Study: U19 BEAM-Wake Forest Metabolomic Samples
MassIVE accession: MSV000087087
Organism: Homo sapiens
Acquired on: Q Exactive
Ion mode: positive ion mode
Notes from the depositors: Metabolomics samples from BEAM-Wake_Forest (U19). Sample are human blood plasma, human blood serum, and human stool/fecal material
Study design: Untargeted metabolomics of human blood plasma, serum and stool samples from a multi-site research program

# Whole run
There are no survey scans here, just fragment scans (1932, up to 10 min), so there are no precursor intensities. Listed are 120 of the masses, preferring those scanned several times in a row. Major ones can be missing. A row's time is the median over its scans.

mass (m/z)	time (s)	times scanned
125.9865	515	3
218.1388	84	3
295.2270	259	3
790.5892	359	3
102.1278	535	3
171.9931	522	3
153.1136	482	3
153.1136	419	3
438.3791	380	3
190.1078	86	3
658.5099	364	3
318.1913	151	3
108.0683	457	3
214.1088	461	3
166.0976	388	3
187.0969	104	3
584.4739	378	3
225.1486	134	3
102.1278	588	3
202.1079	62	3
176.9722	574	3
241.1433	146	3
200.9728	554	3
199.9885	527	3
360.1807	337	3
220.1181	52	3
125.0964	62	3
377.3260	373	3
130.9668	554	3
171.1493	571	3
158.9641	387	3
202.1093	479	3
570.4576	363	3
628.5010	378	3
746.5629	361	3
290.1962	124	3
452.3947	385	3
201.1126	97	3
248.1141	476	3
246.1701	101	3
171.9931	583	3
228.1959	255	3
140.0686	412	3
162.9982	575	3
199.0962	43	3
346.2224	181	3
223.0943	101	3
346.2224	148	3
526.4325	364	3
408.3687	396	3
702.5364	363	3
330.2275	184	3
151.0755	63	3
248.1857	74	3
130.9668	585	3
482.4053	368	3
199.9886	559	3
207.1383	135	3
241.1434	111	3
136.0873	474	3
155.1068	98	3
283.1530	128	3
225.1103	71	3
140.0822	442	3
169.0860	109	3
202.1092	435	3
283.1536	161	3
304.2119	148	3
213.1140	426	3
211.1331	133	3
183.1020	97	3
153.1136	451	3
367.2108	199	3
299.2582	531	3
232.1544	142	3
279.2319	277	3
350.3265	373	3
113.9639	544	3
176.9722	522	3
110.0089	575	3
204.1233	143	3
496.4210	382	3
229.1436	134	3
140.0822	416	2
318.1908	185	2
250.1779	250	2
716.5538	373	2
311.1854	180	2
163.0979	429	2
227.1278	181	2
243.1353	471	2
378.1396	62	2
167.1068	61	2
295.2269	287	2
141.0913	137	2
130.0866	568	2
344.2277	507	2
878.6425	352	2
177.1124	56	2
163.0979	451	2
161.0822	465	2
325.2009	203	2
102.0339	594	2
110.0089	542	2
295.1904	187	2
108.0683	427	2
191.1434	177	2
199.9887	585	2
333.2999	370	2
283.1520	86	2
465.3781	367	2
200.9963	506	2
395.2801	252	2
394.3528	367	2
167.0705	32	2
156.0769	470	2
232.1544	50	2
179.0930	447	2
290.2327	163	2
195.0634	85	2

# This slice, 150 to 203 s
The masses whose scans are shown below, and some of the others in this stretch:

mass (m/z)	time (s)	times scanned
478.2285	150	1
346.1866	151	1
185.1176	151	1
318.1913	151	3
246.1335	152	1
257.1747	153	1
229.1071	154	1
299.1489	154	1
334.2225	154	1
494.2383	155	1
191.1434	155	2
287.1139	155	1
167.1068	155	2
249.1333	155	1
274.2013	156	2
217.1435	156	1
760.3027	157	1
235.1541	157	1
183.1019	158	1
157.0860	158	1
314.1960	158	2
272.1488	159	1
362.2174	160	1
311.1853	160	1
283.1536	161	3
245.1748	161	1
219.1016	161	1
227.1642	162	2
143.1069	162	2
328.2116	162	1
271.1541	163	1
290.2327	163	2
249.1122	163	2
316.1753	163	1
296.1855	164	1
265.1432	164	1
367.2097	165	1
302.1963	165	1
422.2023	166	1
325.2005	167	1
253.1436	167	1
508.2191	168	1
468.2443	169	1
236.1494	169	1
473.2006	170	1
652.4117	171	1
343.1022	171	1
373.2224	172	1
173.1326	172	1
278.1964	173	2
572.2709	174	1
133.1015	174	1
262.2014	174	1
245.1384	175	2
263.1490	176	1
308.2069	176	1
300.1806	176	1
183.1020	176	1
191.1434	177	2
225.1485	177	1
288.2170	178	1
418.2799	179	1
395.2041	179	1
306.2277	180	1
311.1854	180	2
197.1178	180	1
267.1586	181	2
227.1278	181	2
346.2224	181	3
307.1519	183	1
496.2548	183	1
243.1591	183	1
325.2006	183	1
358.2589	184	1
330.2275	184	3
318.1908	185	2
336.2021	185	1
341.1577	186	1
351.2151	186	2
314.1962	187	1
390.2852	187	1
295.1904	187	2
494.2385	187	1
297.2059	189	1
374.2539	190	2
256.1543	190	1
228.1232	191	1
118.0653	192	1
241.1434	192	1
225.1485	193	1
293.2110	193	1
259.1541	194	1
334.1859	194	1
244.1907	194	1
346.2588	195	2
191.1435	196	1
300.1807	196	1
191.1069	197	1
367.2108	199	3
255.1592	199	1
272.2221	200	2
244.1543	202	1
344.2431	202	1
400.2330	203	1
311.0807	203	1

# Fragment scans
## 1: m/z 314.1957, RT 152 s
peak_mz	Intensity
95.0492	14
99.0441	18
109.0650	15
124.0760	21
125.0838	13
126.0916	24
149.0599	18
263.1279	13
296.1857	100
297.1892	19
Ion formula C16H28NO5+; adduct and structure open. (p = 0.98).
Peak assignments:
95.0492 = C6H7O+
99.0441 = C5H7O2+
109.0650 = C7H9O+
124.0760 = C7H10NO+ (C9H18O4 lost)
126.0916 = C7H12NO+ (C9H16O4 lost)
149.0599 = C9H9O2+
296.1857 = C16H26NO4+ (H2O lost)

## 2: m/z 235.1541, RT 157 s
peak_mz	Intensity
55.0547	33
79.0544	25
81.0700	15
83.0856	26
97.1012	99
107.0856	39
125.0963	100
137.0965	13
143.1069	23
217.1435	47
Tentatively the lipid MG 8:0;O (C11H22O5, [M+H]+). (p = 0.79).
Peak assignments:
55.0547 = C4H7+ (C7H16O5 lost)
79.0544 = C6H7+
81.0700 = C6H9+
83.0856 = C6H11+ (C5H12O5 lost)
97.1012 = C7H13+ (C4H10O5 lost)
107.0856 = C8H11+
125.0963 = C8H13O+
137.0965 = C9H13O+
143.1069 = C8H15O2+ (C3H8O3 lost)
217.1435 = C11H21O4+ (H2O lost)

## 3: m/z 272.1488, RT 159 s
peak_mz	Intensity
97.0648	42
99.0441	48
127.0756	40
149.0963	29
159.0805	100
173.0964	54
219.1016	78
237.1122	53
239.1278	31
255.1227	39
Likely formula C13H18O5 ([M+NH4]+, ion C13H22NO5+). (p = 0.76).
Peak assignments:
97.0648 = C6H9O+ (C7H13NO4 lost)
99.0441 = C5H7O2+ (C8H15NO3 lost)
127.0756 = C7H11O2+ (C6H11NO3 lost)
149.0963 = C10H13O+ (C3H9NO4 lost)
159.0805 = C11H11O+
173.0964 = C12H13O+
219.1016 = C13H15O3+ (2 H2O + NH3 lost)
237.1122 = C13H17O4+ (H2O + NH3 lost)
255.1227 = C13H19O5+ (NH3 lost)

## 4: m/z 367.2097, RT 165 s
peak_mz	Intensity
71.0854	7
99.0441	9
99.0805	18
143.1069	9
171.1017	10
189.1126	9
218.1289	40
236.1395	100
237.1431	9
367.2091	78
Best ion formula, uncertain: C18H32NaO6+. (p = 0.63).
Peak assignments:
71.0854 = C5H11+
99.0441 = C5H7O2+
99.0805 = C6H11O+
143.1069 = C8H15O2+
171.1017 = C9H15O3+ (C9H17NaO3 lost)
189.1126 = C9H17O4+ (C9H15NaO2 lost)
367.2091 = precursor

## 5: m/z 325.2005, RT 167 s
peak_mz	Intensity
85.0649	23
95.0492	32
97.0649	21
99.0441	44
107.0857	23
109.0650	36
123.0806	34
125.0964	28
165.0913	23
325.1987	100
Tentative formulas, best first: C18H29O5+, score 0.72. If C18H29O5+: assigned ions: 165.0913 C10H13O2+, 125.0964 C8H13O+, 109.0650 C7H9O+, 107.0857 C8H11+, 99.0441 C5H7O2+, 97.0649 C6H9O+, 95.0492 C6H7O+, 85.0649 C5H9O+. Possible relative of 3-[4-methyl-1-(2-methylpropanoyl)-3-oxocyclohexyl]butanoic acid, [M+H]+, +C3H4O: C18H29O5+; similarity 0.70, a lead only.

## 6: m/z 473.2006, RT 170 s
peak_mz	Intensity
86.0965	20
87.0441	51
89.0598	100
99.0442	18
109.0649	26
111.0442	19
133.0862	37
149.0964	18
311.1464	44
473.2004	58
By mass alone: 149.0964 C10H13O+, 133.0862 C6H13O3+, 111.0442 C6H7O2+, 109.0649 C7H9O+, 99.0442 C5H7O2+, 89.0598 C4H9O2+, 87.0441 C4H7O2+, 86.0965 C5H12N+. Tentative formulas, best first: C21H30N4NaO7+, score 0.10.

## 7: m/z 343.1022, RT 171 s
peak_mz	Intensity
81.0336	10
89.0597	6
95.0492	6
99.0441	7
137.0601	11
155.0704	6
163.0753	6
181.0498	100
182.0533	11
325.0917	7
Tentatively COc1cc(C(=O)OCC2OC(O)C(O)C(O)C2O)cc(OC)c1O or a related isomer (C15H20O10, [M+H-H2O]+). (p = 0.63).
Peak assignments:
81.0336 = C5H5O+
89.0597 = C4H9O2+
95.0492 = C6H7O+
99.0441 = C5H7O2+
137.0601 = C8H9O2+
155.0704 = C8H11O3+ (C7H8O6 lost)
163.0753 = C10H11O2+ (C5H8O7 lost)
181.0498 = C9H9O4+ (C6H10O5 lost)
325.0917 = C15H17O8+ (H2O lost)

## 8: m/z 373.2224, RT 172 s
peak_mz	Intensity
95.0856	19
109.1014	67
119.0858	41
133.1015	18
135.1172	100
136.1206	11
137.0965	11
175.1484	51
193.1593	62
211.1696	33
Likely formula C19H32O7 ([M+H]+, ion C19H33O7+). (p = 0.98).
Peak assignments:
95.0856 = C7H11+
109.1014 = C8H13+
119.0858 = C9H11+
133.1015 = C10H13+
135.1172 = C10H15+
137.0965 = C9H13O+
175.1484 = C13H19+ (C6H14O7 lost)
193.1593 = C13H21O+ (C6H12O6 lost)
211.1696 = C13H23O2+ (C6H10O5 lost)
Candidates for C19H32O7 [M+H]+, with the chance of each:
12% CC1=CC(=O)CC(C)(C)C1CCC(C)OC1OC(CO)C(O)C(O)C1O
88% something else

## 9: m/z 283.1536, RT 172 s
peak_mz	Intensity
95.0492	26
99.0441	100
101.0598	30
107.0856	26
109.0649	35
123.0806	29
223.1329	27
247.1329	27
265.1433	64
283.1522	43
Best ion formula, uncertain: C15H23O5+. A better scan would help confirm this. (p = 0.75).
Peak assignments:
95.0492 = C6H7O+ (C9H16O4 lost)
99.0441 = C5H7O2+ (C10H16O3 lost)
101.0598 = C5H9O2+ (C10H14O3 lost)
107.0856 = C8H11+ (C7H12O5 lost)
109.0649 = C7H9O+ (C8H14O4 lost)
223.1329 = C13H19O3+ (C2H4O2 lost)
247.1329 = C15H19O3+ (2 H2O lost)
265.1433 = C15H21O4+ (H2O lost)
283.1522 = precursor

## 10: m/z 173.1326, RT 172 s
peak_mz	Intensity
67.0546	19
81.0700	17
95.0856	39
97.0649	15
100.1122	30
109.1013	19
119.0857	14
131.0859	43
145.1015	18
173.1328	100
Mass differences fit C2H4 to 145.1015, C3H6 to 131.0859, C6H6 to 95.0856. By mass alone: 145.1015 C11H13+, 131.0859 C10H11+, 119.0857 C9H11+, 95.0856 C7H11+, 81.0700 C6H9+, 67.0546 C5H7+.

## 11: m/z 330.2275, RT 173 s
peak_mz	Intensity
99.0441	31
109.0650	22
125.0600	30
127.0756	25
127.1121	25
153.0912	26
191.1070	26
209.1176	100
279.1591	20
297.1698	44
Ion formula C17H32NO5+; adduct and structure open. A better scan would help confirm this. (p = 0.93).
Peak assignments:
99.0441 = C5H7O2+
109.0650 = C7H9O+
125.0600 = C7H9O2+
127.0756 = C7H11O2+
127.1121 = C8H15O+
153.0912 = C9H13O2+ (C8H19NO3 lost)

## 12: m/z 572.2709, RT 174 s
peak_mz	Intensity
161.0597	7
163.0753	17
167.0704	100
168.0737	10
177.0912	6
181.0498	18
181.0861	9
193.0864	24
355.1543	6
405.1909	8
Tentatively Ssioriside, COc1cc(CC(CO)C(COC2OCC(O)C(O)C2O)Cc2cc(OC)c(O)c(OC)c2)cc(OC)c1O or a related isomer (C27H38O12, [M+NH4]+). (p = 0.68). Class: Lignan glycosides.
Peak assignments:
161.0597 = C10H9O2+
163.0753 = C10H11O2+
167.0704 = C9H11O3+
177.0912 = C11H13O2+
181.0498 = C9H9O4+
181.0861 = C10H13O3+
193.0864 = C11H13O3+
405.1909 = C22H29O7+ (C5H13NO5 lost)

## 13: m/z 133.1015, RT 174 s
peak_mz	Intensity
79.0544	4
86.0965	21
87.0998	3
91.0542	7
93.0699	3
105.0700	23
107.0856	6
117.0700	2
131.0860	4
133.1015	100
Mass differences fit C2H4 to 105.0700, C3H6 to 91.0542. By mass alone: 131.0860 C10H11+, 117.0700 C9H9+, 107.0856 C8H11+, 105.0700 C8H9+, 93.0699 C7H9+, 91.0542 C7H7+, 79.0544 C6H7+.

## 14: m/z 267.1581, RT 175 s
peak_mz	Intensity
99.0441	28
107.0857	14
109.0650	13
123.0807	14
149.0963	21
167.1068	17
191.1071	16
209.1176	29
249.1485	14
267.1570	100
Mass differences fit H2O to 249.1485. By mass alone: 149.0963 C10H13O+, 109.0650 C7H9O+, 107.0857 C8H11+, 99.0441 C5H7O2+.

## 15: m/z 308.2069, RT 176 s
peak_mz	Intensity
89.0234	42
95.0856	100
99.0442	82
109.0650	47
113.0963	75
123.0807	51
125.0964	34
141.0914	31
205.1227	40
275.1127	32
Likely formula C14H26O6 ([M+NH4]+, ion C14H30NO6+). (p = 0.80).
Peak assignments:
89.0234 = C3H5O3+
95.0856 = C7H11+
99.0442 = C5H7O2+
109.0650 = C7H9O+
113.0963 = C7H13O+ (C7H17NO5 lost)
125.0964 = C8H13O+
141.0914 = C8H13O2+
205.1227 = C13H17O2+

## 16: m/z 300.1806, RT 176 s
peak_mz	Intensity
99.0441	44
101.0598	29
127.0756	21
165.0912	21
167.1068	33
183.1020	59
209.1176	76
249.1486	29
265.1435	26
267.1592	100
Best ion formula, uncertain: C15H26NO5+. (p = 0.76).
Peak assignments:
99.0441 = C5H7O2+
101.0598 = C5H9O2+ (C10H17NO3 lost)
127.0756 = C7H11O2+ (C8H15NO3 lost)
165.0912 = C10H13O2+ (C5H13NO3 lost)
167.1068 = C10H15O2+ (C5H11NO3 lost)
183.1020 = C10H15O3+ (C5H11NO2 lost)
209.1176 = C12H17O3+ (C3H9NO2 lost)
265.1435 = C15H21O4+ (H2O + NH3 lost)

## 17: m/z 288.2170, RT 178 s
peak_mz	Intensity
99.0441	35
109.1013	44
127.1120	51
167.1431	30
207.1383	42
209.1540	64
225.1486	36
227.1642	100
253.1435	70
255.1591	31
Best ion formula, uncertain: C15H30NO4+. A better scan would help confirm this. (p = 0.80).
Peak assignments:
99.0441 = C5H7O2+ (C10H23NO2 lost)
109.1013 = C8H13+ (C7H17NO4 lost)
127.1120 = C8H15O+ (C7H15NO3 lost)
167.1431 = C11H19O+ (C4H11NO3 lost)
207.1383 = C13H19O2+
209.1540 = C13H21O2+
225.1486 = C13H21O3+
227.1642 = C13H23O3+ (C2H7NO lost)

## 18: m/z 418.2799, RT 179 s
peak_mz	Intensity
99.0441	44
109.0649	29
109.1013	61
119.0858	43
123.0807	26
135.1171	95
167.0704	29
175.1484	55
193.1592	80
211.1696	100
Likely formula C21H36O7 ([M+NH4]+, ion C21H40NO7+). (p = 0.83).
Peak assignments:
99.0441 = C5H7O2+
109.0649 = C7H9O+
109.1013 = C8H13+
119.0858 = C9H11+
135.1171 = C10H15+
167.0704 = C9H11O3+
175.1484 = C13H19+
193.1592 = C13H21O+
211.1696 = C13H23O2+

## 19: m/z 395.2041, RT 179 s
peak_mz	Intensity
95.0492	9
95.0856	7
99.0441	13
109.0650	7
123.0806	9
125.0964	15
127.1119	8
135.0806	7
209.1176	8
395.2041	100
Best ion formula, uncertain: C19H32NaO7+. This ion alone may not settle the call. (p = 0.81).
Peak assignments:
95.0492 = C6H7O+
95.0856 = C7H11+
99.0441 = C5H7O2+
109.0650 = C7H9O+
125.0964 = C8H13O+
127.1119 = C8H15O+
135.0806 = C9H11O+
209.1176 = C12H17O3+ (C7H15NaO4 lost)
395.2041 = precursor

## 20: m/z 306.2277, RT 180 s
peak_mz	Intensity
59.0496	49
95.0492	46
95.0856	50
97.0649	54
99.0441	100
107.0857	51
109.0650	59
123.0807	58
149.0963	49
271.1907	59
Best ion formula, uncertain: C15H32NO5+. This ion alone may not settle the call. (p = 0.81).
Peak assignments:
59.0496 = C3H7O+
95.0492 = C6H7O+
95.0856 = C7H11+
97.0649 = C6H9O+
99.0441 = C5H7O2+
107.0857 = C8H11+
109.0650 = C7H9O+
149.0963 = C10H13O+
271.1907 = C15H27O4+ (H2O + NH3 lost)

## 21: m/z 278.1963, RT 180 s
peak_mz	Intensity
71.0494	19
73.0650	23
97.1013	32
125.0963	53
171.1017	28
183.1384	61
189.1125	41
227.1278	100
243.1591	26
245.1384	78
Likely formula C13H24O5 ([M+NH4]+, ion C13H28NO5+). (p = 0.96).
Peak assignments:
71.0494 = C4H7O+
73.0650 = C4H9O+
97.1013 = C7H13+ (C6H15NO5 lost)
125.0963 = C8H13O+
183.1384 = C11H19O2+
189.1125 = C9H17O4+ (C4H11NO lost)
243.1591 = C13H23O4+ (H2O + NH3 lost)
Candidates for C13H24O5 [M+NH4]+, with the chance of each:
18% 9-(4-hydroxybutoxy)-9-oxononanoic acid, O=C(O)CCCCCCCC(=O)OCCCCO
82% something else

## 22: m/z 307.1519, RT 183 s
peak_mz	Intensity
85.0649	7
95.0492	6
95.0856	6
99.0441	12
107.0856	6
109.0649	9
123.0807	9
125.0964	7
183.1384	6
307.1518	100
Likely formula C15H24O5 ([M+Na]+, ion C15H24NaO5+). (p = 0.84).
Peak assignments:
85.0649 = C5H9O+
95.0492 = C6H7O+
95.0856 = C7H11+
99.0441 = C5H7O2+
107.0856 = C8H11+
109.0649 = C7H9O+ (C8H15NaO4 lost)
125.0964 = C8H13O+ (C7H11NaO4 lost)
183.1384 = C11H19O2+ (C4H5NaO3 lost)
307.1518 = precursor

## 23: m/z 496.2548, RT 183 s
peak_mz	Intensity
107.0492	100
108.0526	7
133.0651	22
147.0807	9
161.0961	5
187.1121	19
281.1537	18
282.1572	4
Tentatively OCC1OC(OC(CCc2ccc(O)cc2)CC(O)CCc2ccc(O)cc2)C(O)C(O)C1O or a related isomer (C25H34O9, [M+NH4]+). (p = 0.52).
Peak assignments:
107.0492 = C7H7O+
133.0651 = C9H9O+
147.0807 = C10H11O+
161.0961 = C11H13O+
187.1121 = C13H15O+

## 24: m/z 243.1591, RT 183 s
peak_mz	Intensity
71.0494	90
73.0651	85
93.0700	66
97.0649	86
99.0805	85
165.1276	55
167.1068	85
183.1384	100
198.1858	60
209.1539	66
Likely formula C13H22O4 ([M+H]+, ion C13H23O4+). (p = 0.88).
Peak assignments:
71.0494 = C4H7O+ (C9H16O3 lost)
73.0651 = C4H9O+ (C9H14O3 lost)
93.0700 = C7H9+ (C6H14O4 lost)
97.0649 = C6H9O+ (C7H14O3 lost)
99.0805 = C6H11O+ (C7H12O3 lost)
165.1276 = C11H17O+ (C2H6O3 lost)
167.1068 = C10H15O2+ (C3H8O2 lost)
183.1384 = C11H19O2+ (C2H4O2 lost)

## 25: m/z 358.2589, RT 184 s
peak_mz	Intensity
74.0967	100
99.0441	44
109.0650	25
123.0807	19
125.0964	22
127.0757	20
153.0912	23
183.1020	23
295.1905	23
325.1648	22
Best ion formula, uncertain: C19H36NO5+. (p = 0.84).
Peak assignments:
99.0441 = C5H7O2+
109.0650 = C7H9O+
125.0964 = C8H13O+
127.0757 = C7H11O2+
153.0912 = C9H13O2+
183.1020 = C10H15O3+ (C9H21NO2 lost)
295.1905 = C17H27O4+

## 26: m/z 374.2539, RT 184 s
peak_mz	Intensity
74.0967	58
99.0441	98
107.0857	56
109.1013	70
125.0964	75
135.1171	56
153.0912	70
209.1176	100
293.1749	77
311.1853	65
Best ion formula, uncertain: C19H36NO6+. (p = 0.86).
Peak assignments:
99.0441 = C5H7O2+
107.0857 = C8H11+
109.1013 = C8H13+
125.0964 = C8H13O+
135.1171 = C10H15+
153.0912 = C9H13O2+
293.1749 = C17H25O4+
311.1853 = C17H27O5+

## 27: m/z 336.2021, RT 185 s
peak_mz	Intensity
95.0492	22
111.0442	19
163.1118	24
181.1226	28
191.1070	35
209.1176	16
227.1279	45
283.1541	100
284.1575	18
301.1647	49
Tentatively the lipid MG 12:2;O3 (C15H26O7, [M+NH4]+). (p = 0.51).
Peak assignments:
95.0492 = C6H7O+
111.0442 = C6H7O2+
163.1118 = C11H15O+
181.1226 = C11H17O2+
191.1070 = C12H15O2+
209.1176 = C12H17O3+
227.1279 = C12H19O4+
283.1541 = C15H23O5+ (2 H2O + NH3 lost)
301.1647 = C15H25O6+ (H2O + NH3 lost)

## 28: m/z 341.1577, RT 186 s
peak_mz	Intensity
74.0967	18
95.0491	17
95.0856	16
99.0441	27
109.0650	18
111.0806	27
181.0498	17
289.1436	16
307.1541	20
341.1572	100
Comes out with scan 27, and together they fit one molecule, C15H26O7, as [M+NH4]+ there and [M+Na]+ here. So this ion is probably C15H26NaO7+.
Peak assignments:
95.0491 = C6H7O+
95.0856 = C7H11+
99.0441 = C5H7O2+
109.0650 = C7H9O+
111.0806 = C7H11O+
181.0498 = C9H9O4+
341.1572 = precursor

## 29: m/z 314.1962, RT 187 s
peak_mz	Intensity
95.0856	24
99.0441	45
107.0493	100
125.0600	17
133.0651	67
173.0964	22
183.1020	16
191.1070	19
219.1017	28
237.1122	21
Best ion formula, uncertain: C16H28NO5+. This spectrum alone may not be enough to confirm it. (p = 0.71).
Peak assignments:
95.0856 = C7H11+
99.0441 = C5H7O2+
107.0493 = C7H7O+
125.0600 = C7H9O2+ (C9H19NO3 lost)
133.0651 = C9H9O+
183.1020 = C10H15O3+ (C6H13NO2 lost)
219.1017 = C13H15O3+
237.1122 = C13H17O4+

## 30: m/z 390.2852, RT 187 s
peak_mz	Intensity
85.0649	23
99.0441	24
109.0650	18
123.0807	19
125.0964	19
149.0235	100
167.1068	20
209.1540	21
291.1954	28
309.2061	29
Best ion formula, uncertain: C20H40NO6+. A better scan would help confirm this. (p = 0.76).
Peak assignments:
85.0649 = C5H9O+
99.0441 = C5H7O2+
109.0650 = C7H9O+
125.0964 = C8H13O+
149.0235 = C8H5O3+
167.1068 = C10H15O2+
209.1540 = C13H21O2+
291.1954 = C18H27O3+
309.2061 = C18H29O4+

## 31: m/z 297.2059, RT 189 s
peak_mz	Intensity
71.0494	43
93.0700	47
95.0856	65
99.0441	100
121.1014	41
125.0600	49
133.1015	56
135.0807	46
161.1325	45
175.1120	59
Likely formula C17H28O4 ([M+H]+, ion C17H29O4+). (p = 0.75).
Peak assignments:
71.0494 = C4H7O+
93.0700 = C7H9+
95.0856 = C7H11+
99.0441 = C5H7O2+ (C12H22O2 lost)
121.1014 = C9H13+ (C8H16O4 lost)
125.0600 = C7H9O2+ (C10H20O2 lost)
133.1015 = C10H13+ (C7H16O4 lost)
135.0807 = C9H11O+ (C8H18O3 lost)
161.1325 = C12H17+ (C5H12O4 lost)
Candidates for C17H28O4 [M+H]+, with the chance of each:
11% Albocycline K3, CC1=CC=CC(C)(O)CCC(=O)OC(C)C(C)CCC1O
7% 2,3-dihydrocineromycin B, CC1=CCCC(C)C(C)OC(=O)CCC(C)(O)C=CC1O
82% something else

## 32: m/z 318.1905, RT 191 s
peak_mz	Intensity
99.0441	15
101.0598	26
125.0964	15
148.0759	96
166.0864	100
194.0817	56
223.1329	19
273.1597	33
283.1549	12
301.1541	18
Best ion formula, uncertain: C15H28NO6+. (p = 0.57).
Peak assignments:
99.0441 = C5H7O2+
101.0598 = C5H9O2+
125.0964 = C8H13O+ (C7H15NO5 lost)
148.0759 = C9H10NO+
166.0864 = C9H12NO2+
223.1329 = C13H19O3+
283.1549 = C15H23O5+ (H2O + NH3 lost)

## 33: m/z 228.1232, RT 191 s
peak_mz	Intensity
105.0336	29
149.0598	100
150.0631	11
Ion formula C11H18NO4+; adduct and structure open. (p = 1.00). Class: Benzene and substituted derivatives.
Peak assignments:
105.0336 = C7H5O+
149.0598 = C9H9O2+

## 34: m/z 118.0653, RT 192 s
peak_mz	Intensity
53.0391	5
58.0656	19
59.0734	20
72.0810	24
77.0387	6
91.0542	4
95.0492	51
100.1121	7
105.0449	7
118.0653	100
Ion formula C8H8N+; adduct and structure open.

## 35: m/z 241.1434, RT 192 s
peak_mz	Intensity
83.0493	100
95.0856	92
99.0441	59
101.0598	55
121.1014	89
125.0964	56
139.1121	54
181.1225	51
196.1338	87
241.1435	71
Best ion formula, uncertain: C13H21O4+. (p = 0.87).
Peak assignments:
83.0493 = C5H7O+ (C8H14O3 lost)
95.0856 = C7H11+ (C6H10O4 lost)
99.0441 = C5H7O2+ (C8H14O2 lost)
101.0598 = C5H9O2+ (C8H12O2 lost)
121.1014 = C9H13+ (C4H8O4 lost)
125.0964 = C8H13O+ (C5H8O3 lost)
139.1121 = C9H15O+ (C4H6O3 lost)
181.1225 = C11H17O2+ (C2H4O2 lost)
241.1435 = precursor

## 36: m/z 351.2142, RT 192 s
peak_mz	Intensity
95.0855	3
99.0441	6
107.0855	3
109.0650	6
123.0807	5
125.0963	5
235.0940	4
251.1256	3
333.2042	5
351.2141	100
Likely formula C18H32O5 ([M+Na]+, ion C18H32NaO5+). This ion alone may not settle the call. (p = 0.79).
Peak assignments:
95.0855 = C7H11+
99.0441 = C5H7O2+
107.0855 = C8H11+
109.0650 = C7H9O+
125.0963 = C8H13O+
235.0940 = C11H16NaO4+ (C7H16O lost)
251.1256 = C12H20NaO4+ (C6H12O lost)
333.2042 = C18H30NaO4+ (H2O lost)
351.2141 = precursor

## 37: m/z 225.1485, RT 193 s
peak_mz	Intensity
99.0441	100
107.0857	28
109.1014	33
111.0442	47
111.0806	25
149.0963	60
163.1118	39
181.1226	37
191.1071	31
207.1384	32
Ion formula C13H21O3+; adduct and structure open. (p = 0.99).
Peak assignments:
99.0441 = C5H7O2+ (C8H14O lost)
107.0857 = C8H11+ (C5H10O3 lost)
109.1014 = C8H13+ (C5H8O3 lost)
111.0442 = C6H7O2+ (C7H14O lost)
111.0806 = C7H11O+ (C6H10O2 lost)
149.0963 = C10H13O+ (C3H8O2 lost)
163.1118 = C11H15O+ (C2H6O2 lost)
181.1226 = C11H17O2+ (C2H4O lost)
191.1071 = C12H15O2+
207.1384 = C13H19O2+ (H2O lost)

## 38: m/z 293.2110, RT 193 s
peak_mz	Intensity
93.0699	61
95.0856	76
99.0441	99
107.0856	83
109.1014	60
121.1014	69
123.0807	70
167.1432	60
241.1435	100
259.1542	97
Ion formula C18H29O3+; adduct and structure open. (p = 1.00).
Peak assignments:
93.0699 = C7H9+
95.0856 = C7H11+ (C11H18O3 lost)
99.0441 = C5H7O2+ (C13H22O lost)
107.0856 = C8H11+ (C10H18O3 lost)
109.1014 = C8H13+ (C10H16O3 lost)
121.1014 = C9H13+ (C9H16O3 lost)
167.1432 = C11H19O+ (C7H10O2 lost)

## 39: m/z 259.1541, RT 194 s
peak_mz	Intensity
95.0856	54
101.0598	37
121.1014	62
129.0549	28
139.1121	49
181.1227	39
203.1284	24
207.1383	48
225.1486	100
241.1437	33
Best ion formula, uncertain: C13H23O5+. (p = 0.81).
Peak assignments:
95.0856 = C7H11+ (C6H12O5 lost)
101.0598 = C5H9O2+ (C8H14O3 lost)
121.1014 = C9H13+ (C4H10O5 lost)
129.0549 = C6H9O3+ (C7H14O2 lost)
139.1121 = C9H15O+ (C4H8O4 lost)
181.1227 = C11H17O2+ (C2H6O3 lost)
203.1284 = C10H19O4+ (C3H4O lost)
241.1437 = C13H21O4+ (H2O lost)

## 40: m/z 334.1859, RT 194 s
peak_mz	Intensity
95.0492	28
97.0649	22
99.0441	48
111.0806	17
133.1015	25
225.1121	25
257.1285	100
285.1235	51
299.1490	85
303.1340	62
Ion formula C15H28NO7+; adduct and structure open. A better scan would help confirm this. (p = 0.91).
Peak assignments:
95.0492 = C6H7O+
97.0649 = C6H9O+
99.0441 = C5H7O2+
111.0806 = C7H11O+
133.1015 = C10H13+
225.1121 = C12H17O4+
299.1490 = C15H23O6+ (H2O + NH3 lost)

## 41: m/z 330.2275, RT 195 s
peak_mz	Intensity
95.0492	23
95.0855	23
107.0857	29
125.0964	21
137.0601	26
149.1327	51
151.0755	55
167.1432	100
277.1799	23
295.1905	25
Likely formula C17H28O5 ([M+NH4]+, ion C17H32NO5+). (p = 0.81).
Peak assignments:
95.0492 = C6H7O+
95.0855 = C7H11+
107.0857 = C8H11+
125.0964 = C8H13O+
137.0601 = C8H9O2+
149.1327 = C11H17+ (C6H15NO5 lost)
151.0755 = C9H11O2+
167.1432 = C11H19O+ (C6H13NO4 lost)
277.1799 = C17H25O3+ (2 H2O + NH3 lost)
295.1905 = C17H27O4+ (H2O + NH3 lost)

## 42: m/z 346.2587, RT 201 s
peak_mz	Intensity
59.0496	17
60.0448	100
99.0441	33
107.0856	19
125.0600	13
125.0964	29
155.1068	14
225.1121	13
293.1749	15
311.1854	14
Best ion formula, uncertain: C18H36NO5+. A better scan would help confirm this. (p = 0.79).
Peak assignments:
59.0496 = C3H7O+
60.0448 = C2H6NO+
99.0441 = C5H7O2+
107.0856 = C8H11+
125.0600 = C7H9O2+
125.0964 = C8H13O+
155.1068 = C9H15O2+ (C9H21NO3 lost)

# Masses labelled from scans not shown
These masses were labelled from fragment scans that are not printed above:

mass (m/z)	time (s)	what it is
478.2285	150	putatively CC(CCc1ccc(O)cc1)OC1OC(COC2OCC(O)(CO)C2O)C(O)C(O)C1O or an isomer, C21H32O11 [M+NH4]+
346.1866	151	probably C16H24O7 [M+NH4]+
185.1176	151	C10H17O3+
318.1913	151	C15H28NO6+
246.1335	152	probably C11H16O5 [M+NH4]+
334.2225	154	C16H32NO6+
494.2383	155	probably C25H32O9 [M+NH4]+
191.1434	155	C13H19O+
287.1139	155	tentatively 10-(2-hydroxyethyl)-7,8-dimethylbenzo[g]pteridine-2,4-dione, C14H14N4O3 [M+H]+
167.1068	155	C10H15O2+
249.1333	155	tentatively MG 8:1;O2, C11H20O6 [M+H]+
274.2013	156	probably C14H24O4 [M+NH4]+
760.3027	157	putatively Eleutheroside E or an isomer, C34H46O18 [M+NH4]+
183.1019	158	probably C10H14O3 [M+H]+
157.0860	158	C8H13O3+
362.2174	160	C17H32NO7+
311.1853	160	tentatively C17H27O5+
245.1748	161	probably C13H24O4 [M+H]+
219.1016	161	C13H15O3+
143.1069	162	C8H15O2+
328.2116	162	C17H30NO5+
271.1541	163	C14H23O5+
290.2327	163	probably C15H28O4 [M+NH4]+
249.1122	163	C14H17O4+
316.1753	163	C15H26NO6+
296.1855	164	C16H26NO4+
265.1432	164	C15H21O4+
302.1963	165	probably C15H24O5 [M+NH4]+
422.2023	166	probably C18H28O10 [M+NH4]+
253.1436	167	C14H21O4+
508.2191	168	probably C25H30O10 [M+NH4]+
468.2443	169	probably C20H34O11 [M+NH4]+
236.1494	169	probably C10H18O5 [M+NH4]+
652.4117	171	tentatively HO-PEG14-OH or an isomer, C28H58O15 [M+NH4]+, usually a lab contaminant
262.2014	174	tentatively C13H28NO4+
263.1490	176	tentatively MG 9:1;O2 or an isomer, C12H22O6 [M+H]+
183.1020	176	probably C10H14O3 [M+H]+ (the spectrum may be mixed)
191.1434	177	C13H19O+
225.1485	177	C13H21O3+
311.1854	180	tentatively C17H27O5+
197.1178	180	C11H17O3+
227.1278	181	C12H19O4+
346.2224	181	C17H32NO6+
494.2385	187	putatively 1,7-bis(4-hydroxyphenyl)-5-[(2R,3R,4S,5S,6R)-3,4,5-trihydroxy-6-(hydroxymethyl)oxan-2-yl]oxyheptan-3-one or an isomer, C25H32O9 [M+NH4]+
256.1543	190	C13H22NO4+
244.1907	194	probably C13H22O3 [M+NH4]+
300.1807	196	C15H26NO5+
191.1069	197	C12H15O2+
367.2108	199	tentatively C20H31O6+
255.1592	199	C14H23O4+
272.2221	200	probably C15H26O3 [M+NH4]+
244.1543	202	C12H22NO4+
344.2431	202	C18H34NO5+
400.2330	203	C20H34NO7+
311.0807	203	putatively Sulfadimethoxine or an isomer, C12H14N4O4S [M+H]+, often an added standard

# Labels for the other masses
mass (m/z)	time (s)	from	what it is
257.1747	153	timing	probably [M+H]+ of the molecule that gives 274.2013 (C14H24O4)
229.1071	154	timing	probably [M+H]+ of the molecule that gives 246.1335 (C11H16O5)
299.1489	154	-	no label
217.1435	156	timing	probably [M+H-H2O]+ of the molecule that gives 235.1541 (tentatively MG 8:0;O)
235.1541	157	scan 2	tentatively MG 8:0;O, C11H22O5 [M+H]+
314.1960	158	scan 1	C16H28NO5+
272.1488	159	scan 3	probably C13H18O5 [M+NH4]+
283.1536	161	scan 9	tentatively C15H23O5+
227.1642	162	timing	probably [M+H-H2O]+ of the molecule that gives 245.1748 (C13H24O4)
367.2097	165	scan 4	tentatively C18H32NaO6+
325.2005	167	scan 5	no label
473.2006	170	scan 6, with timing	probably [M+Na]+ of the molecule that gives 468.2443 (C20H34O11)
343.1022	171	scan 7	tentatively COc1cc(C(=O)OCC2OC(O)C(O)C(O)C2O)cc(OC)c1O or an isomer, C15H20O10 [M+H-H2O]+
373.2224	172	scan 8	probably C19H32O7 [M+H]+
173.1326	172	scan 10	no label
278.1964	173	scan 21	probably C13H24O5 [M+NH4]+
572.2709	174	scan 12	tentatively Ssioriside or an isomer, C27H38O12 [M+NH4]+
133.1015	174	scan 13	no label
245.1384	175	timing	probably [M+H-H2O]+ of the molecule that gives 263.1490 (tentatively MG 9:1;O2 or an isomer)
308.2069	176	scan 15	probably C14H26O6 [M+NH4]+
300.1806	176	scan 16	tentatively C15H26NO5+
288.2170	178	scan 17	tentatively C15H30NO4+
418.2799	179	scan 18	probably C21H36O7 [M+NH4]+
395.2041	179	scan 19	tentatively C19H32NaO7+
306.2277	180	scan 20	tentatively C15H32NO5+
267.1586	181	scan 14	no label
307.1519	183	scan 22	probably C15H24O5 [M+Na]+
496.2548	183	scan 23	tentatively OCC1OC(OC(CCc2ccc(O)cc2)CC(O)CCc2ccc(O)cc2)C(O)C(O)C1O or an isomer, C25H34O9 [M+NH4]+
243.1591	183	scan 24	probably C13H22O4 [M+H]+
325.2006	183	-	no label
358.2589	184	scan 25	tentatively C19H36NO5+
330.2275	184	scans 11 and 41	probably C17H28O5 [M+NH4]+
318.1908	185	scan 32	tentatively C15H28NO6+
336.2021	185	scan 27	tentatively MG 12:2;O3, C15H26O7 [M+NH4]+
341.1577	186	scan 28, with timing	probably [M+Na]+ of the molecule that gives 336.2021 (tentatively MG 12:2;O3)
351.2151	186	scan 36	probably C18H32O5 [M+Na]+
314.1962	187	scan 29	tentatively C16H28NO5+
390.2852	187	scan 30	tentatively C20H40NO6+
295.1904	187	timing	probably [M+H-H2O]+ of the molecule that gives 330.2275 (C17H28O5)
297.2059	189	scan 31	probably C17H28O4 [M+H]+
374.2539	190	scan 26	tentatively C19H36NO6+
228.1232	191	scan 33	C11H18NO4+
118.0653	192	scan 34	probably C8H8N+
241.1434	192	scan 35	tentatively C13H21O4+
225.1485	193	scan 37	C13H21O3+
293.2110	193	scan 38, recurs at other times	C18H29O3+ (perhaps background, or a peak's tail)
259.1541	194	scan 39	tentatively C13H23O5+
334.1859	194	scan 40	probably C15H28NO7+
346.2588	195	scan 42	tentatively C18H36NO5+
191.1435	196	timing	probably [M+H-2H2O]+ of the molecule that gives 244.1907 (C13H22O3)

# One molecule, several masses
- At 152 s, 2 masses probably come from one molecule, C11H16O5: 246.1335 [M+NH4]+ and 229.1071 [M+H]+.
- At 156 s, 2 masses probably come from one molecule, C14H24O4: 274.2013 [M+NH4]+ and 257.1747 [M+H]+.
- At 157 s, 2 masses probably come from one molecule, tentatively MG 8:0;O (C11H22O5): 235.1541 [M+H]+ and 217.1435 [M+H-H2O]+.
- At 161 s, 2 masses probably come from one molecule, C13H24O4: 245.1748 [M+H]+ and 227.1642 [M+H-H2O]+.
- At 169 s, 2 masses probably come from one molecule, C20H34O11: 468.2443 [M+NH4]+ and 473.2006 [M+Na]+.
- At 176 s, 2 masses probably come from one molecule, tentatively MG 9:1;O2 or an isomer (C12H22O6): 263.1490 [M+H]+ and 245.1384 [M+H-H2O]+.
- At 184 s, 2 masses probably come from one molecule, C17H28O5: 330.2275 [M+NH4]+ and 295.1904 [M+H-H2O]+.
- At 185 s, 2 masses probably come from one molecule, tentatively MG 12:2;O3 (C15H26O7): 336.2021 [M+NH4]+ and 341.1577 [M+Na]+.
- At 194 s, 2 masses probably come from one molecule, C13H22O3: 244.1907 [M+NH4]+ and 191.1435 [M+H-2H2O]+.